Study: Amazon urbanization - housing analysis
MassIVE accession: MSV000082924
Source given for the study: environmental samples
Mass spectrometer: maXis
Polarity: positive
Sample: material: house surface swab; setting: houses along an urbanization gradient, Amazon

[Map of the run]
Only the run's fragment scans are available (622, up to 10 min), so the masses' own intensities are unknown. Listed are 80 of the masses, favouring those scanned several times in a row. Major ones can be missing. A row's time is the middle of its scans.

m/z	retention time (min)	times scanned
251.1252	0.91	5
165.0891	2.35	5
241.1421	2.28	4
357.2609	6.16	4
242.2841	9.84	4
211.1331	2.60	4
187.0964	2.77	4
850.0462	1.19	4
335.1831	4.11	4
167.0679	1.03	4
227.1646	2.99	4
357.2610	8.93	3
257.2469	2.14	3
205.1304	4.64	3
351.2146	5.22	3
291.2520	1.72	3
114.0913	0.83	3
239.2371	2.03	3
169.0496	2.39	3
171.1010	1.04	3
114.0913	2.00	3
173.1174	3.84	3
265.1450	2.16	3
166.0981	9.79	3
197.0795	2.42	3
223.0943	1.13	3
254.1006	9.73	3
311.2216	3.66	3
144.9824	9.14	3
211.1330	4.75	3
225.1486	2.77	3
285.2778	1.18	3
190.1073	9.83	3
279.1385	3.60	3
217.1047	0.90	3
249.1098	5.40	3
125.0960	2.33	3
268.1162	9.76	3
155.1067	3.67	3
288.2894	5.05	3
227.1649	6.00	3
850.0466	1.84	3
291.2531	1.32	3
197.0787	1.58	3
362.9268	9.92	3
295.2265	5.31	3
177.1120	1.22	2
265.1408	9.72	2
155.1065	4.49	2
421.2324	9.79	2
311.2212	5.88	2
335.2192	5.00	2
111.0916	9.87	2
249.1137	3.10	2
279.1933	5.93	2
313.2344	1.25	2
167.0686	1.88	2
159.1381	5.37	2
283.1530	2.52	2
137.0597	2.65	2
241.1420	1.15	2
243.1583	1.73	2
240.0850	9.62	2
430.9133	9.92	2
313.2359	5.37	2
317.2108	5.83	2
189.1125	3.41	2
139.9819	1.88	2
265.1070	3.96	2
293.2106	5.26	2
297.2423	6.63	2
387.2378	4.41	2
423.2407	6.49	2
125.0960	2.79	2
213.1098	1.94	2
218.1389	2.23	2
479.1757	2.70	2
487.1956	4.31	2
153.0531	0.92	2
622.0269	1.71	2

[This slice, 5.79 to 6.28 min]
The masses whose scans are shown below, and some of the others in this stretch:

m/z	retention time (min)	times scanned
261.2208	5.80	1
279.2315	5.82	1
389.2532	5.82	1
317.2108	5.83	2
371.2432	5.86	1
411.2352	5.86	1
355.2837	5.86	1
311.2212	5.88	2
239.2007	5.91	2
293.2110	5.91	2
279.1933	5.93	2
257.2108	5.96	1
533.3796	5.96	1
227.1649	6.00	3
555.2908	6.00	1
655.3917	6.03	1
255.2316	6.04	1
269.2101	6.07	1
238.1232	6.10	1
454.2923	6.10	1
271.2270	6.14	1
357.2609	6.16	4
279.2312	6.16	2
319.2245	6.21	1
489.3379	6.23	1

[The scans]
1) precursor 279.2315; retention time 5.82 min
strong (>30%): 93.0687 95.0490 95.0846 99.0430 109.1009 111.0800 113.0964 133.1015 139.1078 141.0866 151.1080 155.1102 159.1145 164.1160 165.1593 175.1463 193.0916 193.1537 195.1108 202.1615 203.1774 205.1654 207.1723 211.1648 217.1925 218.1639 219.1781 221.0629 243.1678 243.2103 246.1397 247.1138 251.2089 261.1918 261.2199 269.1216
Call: Best ion formula, uncertain: C18H31O2+. May be an in-source fragment. Some main peaks are unassigned, so the spectrum may be mixed.

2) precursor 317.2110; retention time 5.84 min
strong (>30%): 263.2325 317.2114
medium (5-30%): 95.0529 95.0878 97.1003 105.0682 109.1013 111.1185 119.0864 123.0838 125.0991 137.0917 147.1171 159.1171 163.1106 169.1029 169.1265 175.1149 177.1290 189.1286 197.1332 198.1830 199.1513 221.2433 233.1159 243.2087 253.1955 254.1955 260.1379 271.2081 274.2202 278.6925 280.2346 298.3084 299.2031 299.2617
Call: Composition C20H29O3+; not identified further.

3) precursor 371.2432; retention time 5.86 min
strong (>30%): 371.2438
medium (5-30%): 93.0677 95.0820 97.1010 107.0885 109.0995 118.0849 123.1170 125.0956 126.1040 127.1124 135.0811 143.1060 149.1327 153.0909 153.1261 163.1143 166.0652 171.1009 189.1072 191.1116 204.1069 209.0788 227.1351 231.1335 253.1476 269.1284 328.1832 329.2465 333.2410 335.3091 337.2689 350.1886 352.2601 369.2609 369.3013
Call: Composition C20H35O6+; not identified further. This ion alone may not settle the call.

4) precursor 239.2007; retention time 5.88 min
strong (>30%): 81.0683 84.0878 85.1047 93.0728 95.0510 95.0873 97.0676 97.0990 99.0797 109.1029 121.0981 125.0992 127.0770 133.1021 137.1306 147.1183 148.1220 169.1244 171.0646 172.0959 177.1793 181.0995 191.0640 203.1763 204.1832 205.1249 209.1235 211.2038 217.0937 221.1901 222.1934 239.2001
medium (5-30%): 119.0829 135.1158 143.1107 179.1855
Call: Best ion formula, uncertain: C15H27O2+. Some main peaks are unassigned, so the spectrum may be mixed.

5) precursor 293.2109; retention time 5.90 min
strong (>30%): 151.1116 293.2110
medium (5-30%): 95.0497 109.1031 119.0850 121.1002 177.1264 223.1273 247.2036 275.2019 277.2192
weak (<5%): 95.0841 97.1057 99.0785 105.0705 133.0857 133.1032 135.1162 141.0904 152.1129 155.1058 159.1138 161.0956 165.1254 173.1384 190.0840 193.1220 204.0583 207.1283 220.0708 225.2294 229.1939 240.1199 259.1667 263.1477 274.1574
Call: Composition C18H29O3+; not identified further.
Assigned peaks:
95.0497: C6H7O+
105.0705: C8H9+
119.0850: C9H11+
121.1002: C9H13+
135.1162: C10H15+
141.0904: C8H13O2+
151.1116: C10H15O+
155.1058: C9H15O2+
161.0956: C11H13O+
177.1264: C12H17O+
193.1220: C12H17O2+
229.1939: C17H25+ loss of CH2O2 + H2O
247.2036: C17H27O+ loss of CH2O2
275.2019: C18H27O2+ loss of H2O
293.2110: precursor

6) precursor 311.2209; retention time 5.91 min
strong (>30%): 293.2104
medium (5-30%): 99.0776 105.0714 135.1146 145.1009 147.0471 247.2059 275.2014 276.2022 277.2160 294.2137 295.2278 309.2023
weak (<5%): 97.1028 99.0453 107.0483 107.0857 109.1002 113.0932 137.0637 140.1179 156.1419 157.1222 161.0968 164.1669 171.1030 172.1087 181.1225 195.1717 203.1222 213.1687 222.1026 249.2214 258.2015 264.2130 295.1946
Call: Composition C18H31O4+; not identified further.
Assigned peaks:
107.0483: C7H7O+
109.1002: C8H13+
145.1009: C11H13+
157.1222: C9H17O2+
247.2059: C17H27O+ loss of CH2O2 + H2O
275.2014: C18H27O2+ loss of 2 H2O
293.2104: C18H29O3+ loss of H2O

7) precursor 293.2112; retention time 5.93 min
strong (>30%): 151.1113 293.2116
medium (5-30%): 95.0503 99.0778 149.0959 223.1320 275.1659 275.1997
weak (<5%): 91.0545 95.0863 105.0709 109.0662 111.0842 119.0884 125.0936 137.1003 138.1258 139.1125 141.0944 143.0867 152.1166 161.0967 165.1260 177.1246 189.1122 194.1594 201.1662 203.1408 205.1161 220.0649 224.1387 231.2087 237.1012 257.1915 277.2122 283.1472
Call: Best ion formula, uncertain: C18H29O3+.
Assigned peaks:
91.0545: C7H7+
95.0503: C6H7O+
95.0863: C7H11+
105.0709: C8H9+
139.1125: C9H15O+
149.0959: C10H13O+
151.1113: C10H15O+
161.0967: C11H13O+
165.1260: C11H17O+
223.1320: C13H19O3+ loss of C5H10
231.2087: C17H27+ loss of CH2O3
257.1915: C18H25O+ loss of 2 H2O
275.1997: C18H27O2+ loss of H2O
293.2116: precursor

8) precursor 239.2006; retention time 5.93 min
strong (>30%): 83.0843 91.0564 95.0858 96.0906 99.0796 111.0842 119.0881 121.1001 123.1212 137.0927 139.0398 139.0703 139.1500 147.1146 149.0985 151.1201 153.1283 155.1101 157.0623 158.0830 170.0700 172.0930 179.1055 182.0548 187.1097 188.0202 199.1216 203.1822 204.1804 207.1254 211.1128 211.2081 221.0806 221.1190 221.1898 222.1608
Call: Best ion formula, uncertain: C15H27O2+. Some main peaks are unassigned, so the spectrum may be mixed.

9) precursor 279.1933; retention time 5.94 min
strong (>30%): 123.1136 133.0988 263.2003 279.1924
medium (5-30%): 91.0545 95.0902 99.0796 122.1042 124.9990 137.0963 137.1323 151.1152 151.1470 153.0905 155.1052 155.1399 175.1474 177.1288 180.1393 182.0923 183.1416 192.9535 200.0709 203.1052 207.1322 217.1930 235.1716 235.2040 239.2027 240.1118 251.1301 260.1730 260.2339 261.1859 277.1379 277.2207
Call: Composition C15H28NaO3+; not identified further. This ion alone may not settle the call.

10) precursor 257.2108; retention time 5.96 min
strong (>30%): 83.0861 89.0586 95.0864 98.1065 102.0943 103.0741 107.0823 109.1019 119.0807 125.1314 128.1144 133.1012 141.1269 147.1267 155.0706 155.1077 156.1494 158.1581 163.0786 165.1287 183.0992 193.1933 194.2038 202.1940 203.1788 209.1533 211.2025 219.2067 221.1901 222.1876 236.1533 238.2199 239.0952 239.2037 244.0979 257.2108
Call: Composition C15H29O3+; not identified further.

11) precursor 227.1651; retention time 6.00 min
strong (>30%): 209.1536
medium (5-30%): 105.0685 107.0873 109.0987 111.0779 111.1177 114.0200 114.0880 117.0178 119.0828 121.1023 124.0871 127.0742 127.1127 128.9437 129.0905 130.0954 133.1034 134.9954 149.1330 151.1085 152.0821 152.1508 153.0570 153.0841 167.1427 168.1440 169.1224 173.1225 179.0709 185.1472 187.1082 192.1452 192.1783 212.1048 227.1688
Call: Best ion formula, uncertain: C13H23O3+. Some main peaks are unassigned, so the spectrum may be mixed.

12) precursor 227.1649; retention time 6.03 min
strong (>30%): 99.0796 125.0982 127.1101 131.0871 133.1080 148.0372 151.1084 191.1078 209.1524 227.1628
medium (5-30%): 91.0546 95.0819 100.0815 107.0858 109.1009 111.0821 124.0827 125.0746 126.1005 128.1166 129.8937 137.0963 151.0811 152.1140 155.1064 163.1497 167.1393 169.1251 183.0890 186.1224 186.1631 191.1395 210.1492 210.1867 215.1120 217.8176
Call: Best ion formula, uncertain: C13H23O3+. Some main peaks are unassigned, so the spectrum may be mixed.

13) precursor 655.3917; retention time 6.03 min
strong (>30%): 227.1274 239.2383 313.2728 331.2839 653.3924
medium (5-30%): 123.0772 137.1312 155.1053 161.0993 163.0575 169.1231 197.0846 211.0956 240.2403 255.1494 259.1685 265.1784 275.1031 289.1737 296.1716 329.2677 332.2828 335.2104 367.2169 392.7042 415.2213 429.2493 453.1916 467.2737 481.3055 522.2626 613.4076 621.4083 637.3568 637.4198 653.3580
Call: Best ion formula, uncertain: C31H59O14+.

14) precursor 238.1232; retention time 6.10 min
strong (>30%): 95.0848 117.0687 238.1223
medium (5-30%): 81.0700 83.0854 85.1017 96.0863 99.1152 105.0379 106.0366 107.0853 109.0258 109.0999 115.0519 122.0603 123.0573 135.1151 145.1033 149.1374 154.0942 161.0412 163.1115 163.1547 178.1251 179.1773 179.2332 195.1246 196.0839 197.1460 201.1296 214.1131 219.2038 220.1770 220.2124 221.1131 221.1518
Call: Best ion formula, uncertain: C16H16NO+. May be an in-source fragment. Some main peaks are unassigned, so the spectrum may be mixed.

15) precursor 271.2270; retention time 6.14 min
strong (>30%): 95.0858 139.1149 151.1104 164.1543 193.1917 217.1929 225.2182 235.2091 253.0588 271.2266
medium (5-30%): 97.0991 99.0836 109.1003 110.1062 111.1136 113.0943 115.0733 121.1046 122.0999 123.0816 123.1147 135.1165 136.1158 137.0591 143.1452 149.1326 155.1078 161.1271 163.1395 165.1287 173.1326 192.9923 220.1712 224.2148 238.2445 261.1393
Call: Best ion formula, uncertain: C16H31O3+.

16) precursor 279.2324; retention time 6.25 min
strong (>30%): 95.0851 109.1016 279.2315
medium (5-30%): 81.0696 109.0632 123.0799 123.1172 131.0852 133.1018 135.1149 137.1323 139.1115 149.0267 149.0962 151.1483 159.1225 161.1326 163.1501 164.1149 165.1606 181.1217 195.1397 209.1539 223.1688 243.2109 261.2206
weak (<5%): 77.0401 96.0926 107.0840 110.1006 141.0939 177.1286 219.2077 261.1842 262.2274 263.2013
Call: Composition C18H31O2+; not identified further.
Assigned peaks:
81.0696: C6H9+
95.0851: C7H11+
109.1016: C8H13+
123.0799: C8H11O+
123.1172: C9H15+
131.0852: C10H11+
133.1018: C10H13+
137.1323: C10H17+
139.1115: C9H15O+
149.0962: C10H13O+
151.1483: C11H19+
161.1326: C12H17+
177.1286: C12H17O+
181.1217: C11H17O2+ loss of C7H14
209.1539: C13H21O2+ loss of C5H10
223.1688: C14H23O2+ loss of C4H8
243.2109: C18H27+ loss of 2 H2O
261.2206: C18H29O+ loss of H2O
262.2274: C18H30O+•
263.2013: C17H27O2+ loss of CH4
279.2315: precursor

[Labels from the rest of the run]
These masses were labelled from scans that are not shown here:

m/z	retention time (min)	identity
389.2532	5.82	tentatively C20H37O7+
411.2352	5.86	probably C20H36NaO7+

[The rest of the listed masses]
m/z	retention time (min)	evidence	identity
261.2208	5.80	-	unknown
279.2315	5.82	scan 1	tentatively C18H31O2+ (the spectrum may be mixed)
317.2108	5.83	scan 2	probably C20H29O3+
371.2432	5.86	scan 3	probably C20H35O6+
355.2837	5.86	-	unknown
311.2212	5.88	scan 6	C18H31O4+
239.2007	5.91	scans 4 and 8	tentatively C15H27O2+ (the spectrum may be mixed)
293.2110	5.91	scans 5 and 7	C18H29O3+
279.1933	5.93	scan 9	probably C15H28NaO3+
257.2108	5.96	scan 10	probably C15H29O3+
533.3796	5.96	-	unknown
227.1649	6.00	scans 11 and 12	tentatively C13H23O3+ (the spectrum may be mixed)
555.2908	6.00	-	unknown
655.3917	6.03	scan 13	tentatively C31H59O14+
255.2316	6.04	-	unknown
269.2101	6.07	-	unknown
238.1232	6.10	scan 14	tentatively C16H16NO+ (the spectrum may be mixed)
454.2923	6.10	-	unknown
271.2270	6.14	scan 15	tentatively C16H31O3+
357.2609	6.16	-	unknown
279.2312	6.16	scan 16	C18H31O2+
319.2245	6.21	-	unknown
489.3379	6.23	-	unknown